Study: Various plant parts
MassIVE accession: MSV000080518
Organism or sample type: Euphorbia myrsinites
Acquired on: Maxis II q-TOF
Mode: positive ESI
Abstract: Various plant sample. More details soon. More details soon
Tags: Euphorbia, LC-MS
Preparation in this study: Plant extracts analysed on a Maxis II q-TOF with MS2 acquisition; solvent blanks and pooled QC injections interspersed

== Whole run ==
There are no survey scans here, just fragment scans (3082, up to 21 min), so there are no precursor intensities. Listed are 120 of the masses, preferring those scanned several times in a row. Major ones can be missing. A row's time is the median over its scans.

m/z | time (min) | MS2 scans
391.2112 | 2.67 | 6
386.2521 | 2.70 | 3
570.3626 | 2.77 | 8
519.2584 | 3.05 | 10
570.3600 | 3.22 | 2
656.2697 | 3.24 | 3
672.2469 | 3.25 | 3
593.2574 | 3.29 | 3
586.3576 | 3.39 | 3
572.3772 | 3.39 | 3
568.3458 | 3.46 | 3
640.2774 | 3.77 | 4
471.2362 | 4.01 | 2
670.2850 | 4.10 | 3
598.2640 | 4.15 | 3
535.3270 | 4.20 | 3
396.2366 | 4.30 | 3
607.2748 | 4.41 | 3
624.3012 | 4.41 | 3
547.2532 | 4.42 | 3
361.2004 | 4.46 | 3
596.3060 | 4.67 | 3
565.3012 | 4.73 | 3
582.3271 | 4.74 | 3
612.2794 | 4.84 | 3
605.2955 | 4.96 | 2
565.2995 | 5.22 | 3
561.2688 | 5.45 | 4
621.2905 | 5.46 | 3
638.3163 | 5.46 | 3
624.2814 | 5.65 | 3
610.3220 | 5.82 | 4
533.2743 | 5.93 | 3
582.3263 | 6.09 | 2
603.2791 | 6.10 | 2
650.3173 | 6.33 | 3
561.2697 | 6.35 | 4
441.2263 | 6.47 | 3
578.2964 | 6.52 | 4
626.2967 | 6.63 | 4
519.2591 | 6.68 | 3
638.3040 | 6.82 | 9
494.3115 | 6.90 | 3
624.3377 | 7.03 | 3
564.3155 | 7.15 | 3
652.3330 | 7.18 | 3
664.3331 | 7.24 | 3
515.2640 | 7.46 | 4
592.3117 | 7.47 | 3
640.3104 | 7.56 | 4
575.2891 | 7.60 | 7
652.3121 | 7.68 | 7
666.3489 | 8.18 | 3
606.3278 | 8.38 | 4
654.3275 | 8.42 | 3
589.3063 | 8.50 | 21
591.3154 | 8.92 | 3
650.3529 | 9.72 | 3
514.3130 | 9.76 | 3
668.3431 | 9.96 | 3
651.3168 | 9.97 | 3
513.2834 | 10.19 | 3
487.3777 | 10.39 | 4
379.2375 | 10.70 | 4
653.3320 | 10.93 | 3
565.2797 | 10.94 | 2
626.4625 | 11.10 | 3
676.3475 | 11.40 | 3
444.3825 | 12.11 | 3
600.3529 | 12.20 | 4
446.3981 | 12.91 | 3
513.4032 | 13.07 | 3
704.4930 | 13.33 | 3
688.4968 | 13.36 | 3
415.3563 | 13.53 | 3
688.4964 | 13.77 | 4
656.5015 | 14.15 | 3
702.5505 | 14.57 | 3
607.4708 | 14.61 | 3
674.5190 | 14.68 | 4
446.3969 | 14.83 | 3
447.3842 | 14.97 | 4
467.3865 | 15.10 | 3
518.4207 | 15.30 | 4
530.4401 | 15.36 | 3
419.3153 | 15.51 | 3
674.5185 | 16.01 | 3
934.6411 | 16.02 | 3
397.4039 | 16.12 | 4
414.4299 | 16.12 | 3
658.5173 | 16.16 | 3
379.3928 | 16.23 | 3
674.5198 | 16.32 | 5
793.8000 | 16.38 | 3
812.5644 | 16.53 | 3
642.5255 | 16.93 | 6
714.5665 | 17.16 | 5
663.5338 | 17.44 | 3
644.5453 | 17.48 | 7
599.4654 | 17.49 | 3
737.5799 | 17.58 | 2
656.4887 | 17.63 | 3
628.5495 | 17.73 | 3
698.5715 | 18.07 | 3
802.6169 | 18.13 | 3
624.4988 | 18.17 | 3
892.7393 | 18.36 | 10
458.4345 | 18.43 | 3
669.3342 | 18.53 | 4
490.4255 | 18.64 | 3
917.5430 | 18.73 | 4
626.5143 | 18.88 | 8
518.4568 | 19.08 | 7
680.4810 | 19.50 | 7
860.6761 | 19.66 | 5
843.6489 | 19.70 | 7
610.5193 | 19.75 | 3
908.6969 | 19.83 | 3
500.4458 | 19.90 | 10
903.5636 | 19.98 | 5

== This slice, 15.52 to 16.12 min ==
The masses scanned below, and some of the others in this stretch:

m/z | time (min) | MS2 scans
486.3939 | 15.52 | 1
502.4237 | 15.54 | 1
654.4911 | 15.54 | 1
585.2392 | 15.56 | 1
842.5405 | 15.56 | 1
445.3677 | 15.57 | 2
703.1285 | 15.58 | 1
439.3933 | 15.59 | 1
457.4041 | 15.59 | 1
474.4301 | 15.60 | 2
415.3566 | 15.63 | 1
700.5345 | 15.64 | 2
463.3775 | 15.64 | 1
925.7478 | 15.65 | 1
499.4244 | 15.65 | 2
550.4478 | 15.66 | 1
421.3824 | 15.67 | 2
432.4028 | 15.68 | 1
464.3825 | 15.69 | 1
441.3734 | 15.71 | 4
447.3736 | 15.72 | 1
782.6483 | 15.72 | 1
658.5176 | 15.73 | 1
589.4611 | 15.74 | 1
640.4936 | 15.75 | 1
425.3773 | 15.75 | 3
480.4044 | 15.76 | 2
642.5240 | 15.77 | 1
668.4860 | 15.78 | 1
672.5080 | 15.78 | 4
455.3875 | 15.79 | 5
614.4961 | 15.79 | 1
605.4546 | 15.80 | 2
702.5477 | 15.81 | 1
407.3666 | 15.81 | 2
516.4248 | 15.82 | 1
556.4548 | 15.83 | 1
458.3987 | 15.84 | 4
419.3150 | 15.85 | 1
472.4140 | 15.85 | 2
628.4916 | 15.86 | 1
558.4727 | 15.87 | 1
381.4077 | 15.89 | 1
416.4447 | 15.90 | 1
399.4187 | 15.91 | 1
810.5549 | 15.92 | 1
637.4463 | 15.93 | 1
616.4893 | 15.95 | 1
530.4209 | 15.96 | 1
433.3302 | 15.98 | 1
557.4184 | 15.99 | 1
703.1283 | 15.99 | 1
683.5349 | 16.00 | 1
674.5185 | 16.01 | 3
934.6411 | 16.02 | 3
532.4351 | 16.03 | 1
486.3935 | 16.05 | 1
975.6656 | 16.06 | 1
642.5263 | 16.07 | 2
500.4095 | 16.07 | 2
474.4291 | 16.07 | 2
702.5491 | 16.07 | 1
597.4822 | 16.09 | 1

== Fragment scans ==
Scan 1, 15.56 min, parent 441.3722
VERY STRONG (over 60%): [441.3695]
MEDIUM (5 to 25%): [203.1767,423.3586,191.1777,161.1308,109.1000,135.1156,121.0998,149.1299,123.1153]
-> Composition C30H49O2+; not identified further. A better scan would help confirm this.
Peaks: 441.3695 C30H49O2+ (precursor); 423.3586 C30H47O+ (H2O lost); 191.1777 C14H23+; 135.1156 C10H15+; 123.1153 C9H15+; 109.1000 C8H13+

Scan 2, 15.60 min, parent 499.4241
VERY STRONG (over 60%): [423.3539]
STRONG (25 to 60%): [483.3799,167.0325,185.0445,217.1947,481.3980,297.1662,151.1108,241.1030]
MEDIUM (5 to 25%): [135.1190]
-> No confident formula. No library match.

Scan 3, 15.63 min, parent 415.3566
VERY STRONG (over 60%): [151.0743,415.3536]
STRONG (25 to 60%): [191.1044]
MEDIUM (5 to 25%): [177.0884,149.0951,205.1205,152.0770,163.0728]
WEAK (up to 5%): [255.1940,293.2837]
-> Composition C28H47O2+; not identified further.
Candidates for C28H46O2 [M+H]+, with the chance of each: CC(C)=CCCC(C)CCCC(C)CCCC1(C)CCc2cc(O)c(C)c(C)c2O1, p=0.15; CC(C)=CCCC(C)CCCC(C)CCCC1(C)CCc2c(C)c(O)cc(C)c2O1, p=0.07; something else, p=0.78
Peaks: 415.3536 C28H47O2+ (precursor); 205.1205 C13H17O2+; 151.0743 C9H11O2+; 149.0951 C10H13O+

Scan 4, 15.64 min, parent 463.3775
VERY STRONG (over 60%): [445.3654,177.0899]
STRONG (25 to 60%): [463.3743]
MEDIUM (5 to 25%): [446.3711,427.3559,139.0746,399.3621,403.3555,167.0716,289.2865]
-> Likely formula C29H50O4 ([M+H]+, ion C29H51O4+).
Candidates for C29H50O4 [M+H]+, with the chance of each: CC1=C(C)C(=O)C2(CCC(C)(O)CCCC(C)CCCC(C)CCCC(C)C)OC2(C)C1=O, p=0.12; Alpha-Tocospiro A, CC(=O)C1(O)C(C)=C(C)C(=O)C12CCC(C)(CCCC(C)CCCC(C)CCCC(C)C)O2, p=0.11; CC1=C(CCC(C)(O)CCCC(C)CCCC(C)CCCC(C)C)C(=O)C2(C)OC2(C)C1=O, p=0.11; CC(=O)C12OC(C)(CCCC(C)CCCC(C)CCCC(C)C)CCC1(O)C(=O)C(C)=C2C, p=0.05; CC1=C2CCC(C)(CCCC(C)CCCC(C)CCCC(C)C)OC23OC3(C)C(C)(O)C1=O, p=0.03; something else, p=0.58
Peaks: 463.3743 C29H51O4+ (precursor); 445.3654 C29H49O3+ (H2O lost); 427.3559 C29H47O2+ (2 H2O lost); 403.3555 C27H47O2+ (C2H4O2 lost); 399.3621 C28H47O+ (CH2O2 + H2O lost); 289.2865 C21H37+; 177.0899 C11H13O2+; 139.0746 C8H11O2+

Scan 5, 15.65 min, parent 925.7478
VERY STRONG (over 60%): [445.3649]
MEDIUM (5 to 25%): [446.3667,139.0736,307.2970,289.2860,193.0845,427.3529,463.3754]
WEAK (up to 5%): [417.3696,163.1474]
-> Elutes with scan 4, and the two masses fit one molecule, C29H50O4, as [M+H]+ there and [2M+H]+ here. So this ion is probably C58H101O8+.
Peaks: 463.3754 C29H51O4+; 445.3649 C29H49O3+; 427.3529 C29H47O2+; 307.2970 C21H39O+; 289.2860 C21H37+; 193.0845 C11H13O3+

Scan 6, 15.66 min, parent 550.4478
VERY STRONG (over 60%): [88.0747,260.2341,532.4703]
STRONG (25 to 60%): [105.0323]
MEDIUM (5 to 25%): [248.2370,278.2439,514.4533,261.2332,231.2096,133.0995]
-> Small ions: 88.0747 C4H10NO+. No confident formula. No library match.

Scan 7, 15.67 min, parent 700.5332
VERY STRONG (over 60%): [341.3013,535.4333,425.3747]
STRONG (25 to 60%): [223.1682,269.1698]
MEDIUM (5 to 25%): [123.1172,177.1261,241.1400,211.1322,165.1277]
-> Small ions: 123.1172 C9H15+. No confident formula. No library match.

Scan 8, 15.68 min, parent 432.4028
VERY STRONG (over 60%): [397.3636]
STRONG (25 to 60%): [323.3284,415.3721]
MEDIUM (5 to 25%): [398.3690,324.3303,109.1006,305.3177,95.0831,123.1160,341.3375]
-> Tentatively the lipid MG 22:0 (C25H50O4, [M+NH4]+).
Peaks: 397.3636 C25H49O3+ (H2O + NH3 lost); 323.3284 C22H43O+; 305.3177 C22H41+; 123.1160 C9H15+; 109.1006 C8H13+

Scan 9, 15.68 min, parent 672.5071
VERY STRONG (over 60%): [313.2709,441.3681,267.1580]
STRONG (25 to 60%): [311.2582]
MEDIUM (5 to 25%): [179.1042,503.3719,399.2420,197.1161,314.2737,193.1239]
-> No confident formula. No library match.

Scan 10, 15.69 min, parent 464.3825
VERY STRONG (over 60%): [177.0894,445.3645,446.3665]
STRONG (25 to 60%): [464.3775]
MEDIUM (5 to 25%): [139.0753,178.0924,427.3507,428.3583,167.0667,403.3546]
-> Best ion formula, uncertain: C29H51O4+. What was isolated is the M+1 isotope of that ion.

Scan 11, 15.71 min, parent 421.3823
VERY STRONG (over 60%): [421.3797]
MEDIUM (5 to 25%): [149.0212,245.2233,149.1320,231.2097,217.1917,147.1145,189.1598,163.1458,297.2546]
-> Best ion formula, uncertain: C31H49+. A better scan would help confirm this.

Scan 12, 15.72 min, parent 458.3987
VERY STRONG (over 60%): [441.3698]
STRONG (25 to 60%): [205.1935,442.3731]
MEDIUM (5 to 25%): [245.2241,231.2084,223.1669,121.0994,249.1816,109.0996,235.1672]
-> Composition C30H52NO2+; not identified further.
Peaks: 441.3698 C30H49O2+ (NH3 lost); 245.2241 C18H29+; 235.1672 C15H23O2+; 231.2084 C17H27+; 223.1669 C14H23O2+; 205.1935 C15H25+

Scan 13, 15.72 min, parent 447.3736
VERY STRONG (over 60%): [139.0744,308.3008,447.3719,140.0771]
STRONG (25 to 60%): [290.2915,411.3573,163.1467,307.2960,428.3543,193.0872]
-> Small ions: 163.1467 C12H19+. No confident formula. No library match.

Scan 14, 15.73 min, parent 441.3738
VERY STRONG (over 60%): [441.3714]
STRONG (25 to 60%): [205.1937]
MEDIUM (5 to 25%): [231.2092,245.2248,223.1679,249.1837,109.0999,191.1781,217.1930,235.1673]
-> Composition C30H49O2+; not identified further.
Peaks: 441.3714 C30H49O2+ (precursor); 249.1837 C16H25O2+; 245.2248 C18H29+; 235.1673 C15H23O2+; 231.2092 C17H27+; 223.1679 C14H23O2+; 217.1930 C16H25+; 205.1937 C15H25+; 191.1781 C14H23+; 109.0999 C8H13+

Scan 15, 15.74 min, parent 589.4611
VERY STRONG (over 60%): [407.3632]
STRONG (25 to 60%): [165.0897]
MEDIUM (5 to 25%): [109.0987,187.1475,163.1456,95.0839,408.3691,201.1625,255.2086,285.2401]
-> Best ion formula, uncertain: C40H61O3+.
Peaks: 407.3632 C30H47+; 285.2401 C17H33O3+; 255.2086 C19H27+; 201.1625 C15H21+; 187.1475 C14H19+; 165.0897 C10H13O2+

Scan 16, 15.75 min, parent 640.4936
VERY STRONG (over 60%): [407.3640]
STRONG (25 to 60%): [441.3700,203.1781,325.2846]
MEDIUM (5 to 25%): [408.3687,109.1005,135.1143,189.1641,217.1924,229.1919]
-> Likely formula C40H62O5 ([M+NH4]+, ion C40H66NO5+).
Peaks: 441.3700 C30H49O2+; 407.3640 C30H47+; 203.1781 C15H23+; 109.1005 C8H13+

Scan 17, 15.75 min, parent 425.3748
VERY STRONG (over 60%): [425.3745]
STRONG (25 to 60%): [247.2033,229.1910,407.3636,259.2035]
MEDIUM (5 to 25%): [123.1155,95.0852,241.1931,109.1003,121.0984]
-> Composition C30H49O+; not identified further.
Peaks: 425.3745 C30H49O+ (precursor); 407.3636 C30H47+ (H2O lost); 259.2035 C18H27O+; 247.2033 C17H27O+; 241.1931 C18H25+; 123.1155 C9H15+; 109.1003 C8H13+; 95.0852 C7H11+

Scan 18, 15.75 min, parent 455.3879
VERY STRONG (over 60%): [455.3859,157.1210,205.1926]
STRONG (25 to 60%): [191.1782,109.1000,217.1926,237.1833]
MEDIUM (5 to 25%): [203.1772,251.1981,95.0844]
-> Composition C31H51O2+; not identified further.
Peaks: 455.3859 C31H51O2+ (precursor); 251.1981 C16H27O2+; 237.1833 C15H25O2+; 191.1782 C14H23+; 157.1210 C9H17O2+; 109.1000 C8H13+; 95.0844 C7H11+

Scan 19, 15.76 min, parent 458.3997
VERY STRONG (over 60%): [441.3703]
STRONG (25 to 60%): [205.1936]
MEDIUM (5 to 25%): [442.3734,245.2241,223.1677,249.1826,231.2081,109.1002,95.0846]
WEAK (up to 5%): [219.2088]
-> Composition C30H52NO2+; not identified further.
Peaks: 441.3703 C30H49O2+ (NH3 lost); 249.1826 C16H25O2+; 245.2241 C18H29+; 223.1677 C14H23O2+; 219.2088 C16H27+; 205.1936 C15H25+; 109.1002 C8H13+; 95.0846 C7H11+

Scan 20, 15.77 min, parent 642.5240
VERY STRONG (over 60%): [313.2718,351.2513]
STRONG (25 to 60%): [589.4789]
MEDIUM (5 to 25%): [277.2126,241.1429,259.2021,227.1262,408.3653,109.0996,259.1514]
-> No confident formula. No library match.

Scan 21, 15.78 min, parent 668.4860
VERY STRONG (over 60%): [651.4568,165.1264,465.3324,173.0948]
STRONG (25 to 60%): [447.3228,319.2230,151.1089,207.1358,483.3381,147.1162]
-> Best ion formula, uncertain: C41H66NO6+.
Peaks: 651.4568 C41H63O6+ (NH3 lost); 465.3324 C31H45O3+; 447.3228 C31H43O2+; 207.1358 C13H19O2+; 173.0948 C12H13O+; 165.1264 C11H17O+; 147.1162 C11H15+

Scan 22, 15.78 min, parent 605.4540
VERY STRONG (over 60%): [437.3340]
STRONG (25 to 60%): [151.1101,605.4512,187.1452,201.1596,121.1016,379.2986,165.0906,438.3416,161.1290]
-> Comes out with scan 16, and together they fit one molecule, C40H62O5, as [M+NH4]+ there and [M+H-H2O]+ here. From this scan alone: No confident formula. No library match.

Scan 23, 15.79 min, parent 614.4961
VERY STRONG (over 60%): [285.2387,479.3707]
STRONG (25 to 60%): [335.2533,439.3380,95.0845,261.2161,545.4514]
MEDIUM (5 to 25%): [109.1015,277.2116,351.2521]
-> Best ion formula, uncertain: C35H68NO7+. A better scan would help confirm this. Some main peaks are unassigned, so the spectrum may be mixed.

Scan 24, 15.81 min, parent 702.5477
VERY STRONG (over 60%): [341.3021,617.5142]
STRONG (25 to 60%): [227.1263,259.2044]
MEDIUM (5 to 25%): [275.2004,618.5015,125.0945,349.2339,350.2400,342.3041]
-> Tentatively the lipid HexCer 33:1;O3 (C39H75NO9, [M+H]+). This spectrum alone may not be enough to confirm it.
Peaks: 349.2339 C21H33O4+; 341.3021 C21H41O3+; 275.2004 C18H27O2+; 259.2044 C18H27O+; 227.1263 C12H19O4+

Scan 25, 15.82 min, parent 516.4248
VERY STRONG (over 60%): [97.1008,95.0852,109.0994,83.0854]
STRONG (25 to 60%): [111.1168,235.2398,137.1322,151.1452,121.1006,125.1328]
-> Best ion formula, uncertain: C29H58NO6+.
Peaks: 235.2398 C17H31+; 137.1322 C10H17+; 125.1328 C9H17+; 111.1168 C8H15+; 97.1008 C7H13+; 95.0852 C7H11+; 83.0854 C6H11+

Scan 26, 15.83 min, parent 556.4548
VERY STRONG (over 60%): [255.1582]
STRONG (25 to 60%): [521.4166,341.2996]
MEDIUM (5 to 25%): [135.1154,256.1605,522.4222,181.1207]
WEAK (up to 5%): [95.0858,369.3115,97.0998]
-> Best ion formula, uncertain: C32H62NO6+.
Peaks: 521.4166 C32H57O5+ (H2O + NH3 lost); 255.1582 C14H23O4+; 181.1207 C11H17O2+; 135.1154 C10H15+

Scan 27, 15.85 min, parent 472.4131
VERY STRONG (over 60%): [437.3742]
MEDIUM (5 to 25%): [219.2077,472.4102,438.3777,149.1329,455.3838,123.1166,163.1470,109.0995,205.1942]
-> Likely formula C31H50O2 ([M+NH4]+, ion C31H54NO2+). A better scan would help confirm this.
Peaks: 472.4102 C31H54NO2+ (precursor); 455.3838 C31H51O2+ (NH3 lost); 437.3742 C31H49O+ (H2O + NH3 lost); 205.1942 C15H25+; 163.1470 C12H19+; 123.1166 C9H15+

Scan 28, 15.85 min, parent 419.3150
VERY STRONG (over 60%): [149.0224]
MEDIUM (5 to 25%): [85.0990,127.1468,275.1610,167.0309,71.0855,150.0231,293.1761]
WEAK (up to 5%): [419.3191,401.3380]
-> Composition C26H43O4+; not identified further. A better scan would help confirm this.
Candidates for C26H42O4 [M+H]+, with the chance of each: Diisononyl phthalate, CC(C)CCCCCCOC(=O)c1ccccc1C(=O)OCCCCCCC(C)C, p=0.13; bis(4,6-dimethylheptyl) benzene-1,2-dicarboxylate, CC(C)CC(C)CCCOC(=O)c1ccccc1C(=O)OCCCC(C)CC(C)C, p=0.03; Octyl decyl phthalate, CCCCCCCCCCOC(=O)c1ccccc1C(=O)OCCCCCCCC, p=0.03; bis(4,5,5-trimethylhexyl) benzene-1,2-dicarboxylate, CC(CCCOC(=O)c1ccccc1C(=O)OCCCC(C)C(C)(C)C)C(C)(C)C, p=0.03; something else, p=0.78
Peaks: 149.0224 C8H5O3+; 127.1468 C9H19+; 71.0855 C5H11+

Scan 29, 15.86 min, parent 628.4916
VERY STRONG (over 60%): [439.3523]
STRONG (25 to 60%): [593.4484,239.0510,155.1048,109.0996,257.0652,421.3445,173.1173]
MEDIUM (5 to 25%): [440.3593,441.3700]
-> Best ion formula, uncertain: C39H66NO5+. A better scan would help confirm this. Some main peaks are unassigned, so the spectrum may be mixed.

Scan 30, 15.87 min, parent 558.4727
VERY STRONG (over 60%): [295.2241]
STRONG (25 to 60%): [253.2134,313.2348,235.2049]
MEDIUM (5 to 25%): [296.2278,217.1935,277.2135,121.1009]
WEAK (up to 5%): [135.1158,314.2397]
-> Best ion formula, uncertain: C32H64NO6+.
Peaks: 313.2348 C18H33O4+; 295.2241 C18H31O3+; 277.2135 C18H29O2+; 235.2049 C16H27O+; 217.1935 C16H25+; 135.1158 C10H15+

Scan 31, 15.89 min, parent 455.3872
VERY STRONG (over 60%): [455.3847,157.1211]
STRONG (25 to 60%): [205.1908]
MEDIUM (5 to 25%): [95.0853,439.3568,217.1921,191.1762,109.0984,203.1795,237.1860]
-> Composition C31H51O2+; not identified further. A better scan would help confirm this.

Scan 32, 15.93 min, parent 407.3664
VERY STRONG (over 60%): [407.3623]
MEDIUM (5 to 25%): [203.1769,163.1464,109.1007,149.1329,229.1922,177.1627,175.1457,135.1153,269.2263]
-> Small ions: 135.1153 C10H15+, 109.1007 C8H13+. No confident formula. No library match.

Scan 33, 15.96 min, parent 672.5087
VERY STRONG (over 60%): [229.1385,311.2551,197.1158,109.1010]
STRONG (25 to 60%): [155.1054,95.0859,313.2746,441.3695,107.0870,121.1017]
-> Small ions: 109.1010 C8H13+, 95.0859 C7H11+. No confident formula. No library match.

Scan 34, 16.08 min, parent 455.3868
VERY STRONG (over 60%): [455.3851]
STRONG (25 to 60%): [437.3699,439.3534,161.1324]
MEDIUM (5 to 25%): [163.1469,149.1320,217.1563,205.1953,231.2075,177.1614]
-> Composition C31H51O2+; not identified further. A better scan would help confirm this.

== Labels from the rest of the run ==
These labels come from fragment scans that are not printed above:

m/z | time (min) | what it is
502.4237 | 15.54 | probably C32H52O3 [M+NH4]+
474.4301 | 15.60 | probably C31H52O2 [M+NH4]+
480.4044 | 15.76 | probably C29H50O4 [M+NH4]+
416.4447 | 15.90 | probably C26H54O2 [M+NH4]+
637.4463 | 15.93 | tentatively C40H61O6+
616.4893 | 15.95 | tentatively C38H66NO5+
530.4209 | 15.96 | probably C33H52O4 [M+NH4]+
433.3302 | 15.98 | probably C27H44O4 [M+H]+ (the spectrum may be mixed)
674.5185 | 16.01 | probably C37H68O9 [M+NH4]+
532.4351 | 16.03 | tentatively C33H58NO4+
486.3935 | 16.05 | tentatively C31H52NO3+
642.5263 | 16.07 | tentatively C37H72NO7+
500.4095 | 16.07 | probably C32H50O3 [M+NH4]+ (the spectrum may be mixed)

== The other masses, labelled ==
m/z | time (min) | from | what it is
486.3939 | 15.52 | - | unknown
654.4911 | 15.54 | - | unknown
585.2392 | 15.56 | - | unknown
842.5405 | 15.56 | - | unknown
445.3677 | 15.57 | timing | probably [M+H-H2O]+ of the molecule that gives 463.3775 (C29H50O4)
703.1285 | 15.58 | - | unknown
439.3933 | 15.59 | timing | probably [M+H-H2O]+ of the molecule that gives 474.4301 (C31H52O2)
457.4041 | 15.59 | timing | probably [M+H]+ of the molecule that gives 474.4301 (C31H52O2)
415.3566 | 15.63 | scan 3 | C28H47O2+
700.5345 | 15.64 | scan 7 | unknown
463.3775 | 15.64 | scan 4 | probably C29H50O4 [M+H]+
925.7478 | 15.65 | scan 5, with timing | probably [2M+H]+ of the molecule that gives 463.3775 (C29H50O4)
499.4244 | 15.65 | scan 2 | unknown
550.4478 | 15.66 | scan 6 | unknown
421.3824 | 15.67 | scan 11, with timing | probably [M+H-2H2O]+ of the molecule that gives 474.4301 (C31H52O2)
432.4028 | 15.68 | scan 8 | tentatively MG 22:0, C25H50O4 [M+NH4]+
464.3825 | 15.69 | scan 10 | perhaps an isotope peak of C29H51O4+
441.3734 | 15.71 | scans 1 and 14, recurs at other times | probably C30H49O2+ (perhaps background, or a peak's tail)
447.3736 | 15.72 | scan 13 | unknown
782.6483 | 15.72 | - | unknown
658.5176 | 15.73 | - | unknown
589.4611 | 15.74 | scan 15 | tentatively C40H61O3+
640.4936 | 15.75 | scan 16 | probably C40H62O5 [M+NH4]+
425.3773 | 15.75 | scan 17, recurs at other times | C30H49O+ (perhaps background, or a peak's tail)
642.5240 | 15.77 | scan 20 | unknown
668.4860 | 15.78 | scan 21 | tentatively C41H66NO6+
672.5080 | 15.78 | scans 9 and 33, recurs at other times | unknown (perhaps background, or a peak's tail)
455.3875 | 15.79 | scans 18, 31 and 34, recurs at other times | C31H51O2+ (perhaps background, or a peak's tail)
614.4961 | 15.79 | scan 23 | tentatively C35H68NO7+ (the spectrum may be mixed)
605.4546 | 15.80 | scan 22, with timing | probably [M+H-H2O]+ of the molecule that gives 640.4936 (C40H62O5)
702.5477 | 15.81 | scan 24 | tentatively HexCer 33:1;O3, C39H75NO9 [M+H]+
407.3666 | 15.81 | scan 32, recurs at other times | unknown (perhaps background, or a peak's tail)
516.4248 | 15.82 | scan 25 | tentatively C29H58NO6+
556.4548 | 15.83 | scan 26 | tentatively C32H62NO6+
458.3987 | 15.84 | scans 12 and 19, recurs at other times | C30H52NO2+ (perhaps background, or a peak's tail)
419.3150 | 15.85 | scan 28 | probably C26H43O4+
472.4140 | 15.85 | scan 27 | probably C31H50O2 [M+NH4]+
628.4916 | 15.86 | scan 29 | tentatively C39H66NO5+ (the spectrum may be mixed)
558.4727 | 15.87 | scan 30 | tentatively C32H64NO6+
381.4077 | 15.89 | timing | probably [M+H-H2O]+ of the molecule that gives 416.4447 (C26H54O2)
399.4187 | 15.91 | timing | probably [M+H]+ of the molecule that gives 416.4447 (C26H54O2)
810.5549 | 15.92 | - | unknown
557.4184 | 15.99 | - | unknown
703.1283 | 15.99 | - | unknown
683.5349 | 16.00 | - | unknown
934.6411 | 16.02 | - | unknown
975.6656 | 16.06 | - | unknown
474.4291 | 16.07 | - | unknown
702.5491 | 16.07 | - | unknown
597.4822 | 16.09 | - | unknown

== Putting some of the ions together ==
- At 15.60 min, 4 masses probably come from one molecule, C31H52O2: 474.4301 [M+NH4]+, 457.4041 [M+H]+, 439.3933 [M+H-H2O]+ and 421.3824 [M+H-2H2O]+.
- At 15.64 min, 3 masses probably come from one molecule, C29H50O4: 463.3775 [M+H]+, 445.3677 [M+H-H2O]+ and 925.7478 [2M+H]+.
- At 15.75 min, 2 masses probably come from one molecule, C40H62O5: 640.4936 [M+NH4]+ and 605.4546 [M+H-H2O]+.
- At 15.90 min, 3 masses probably come from one molecule, C26H54O2: 416.4447 [M+NH4]+, 399.4187 [M+H]+ and 381.4077 [M+H-H2O]+.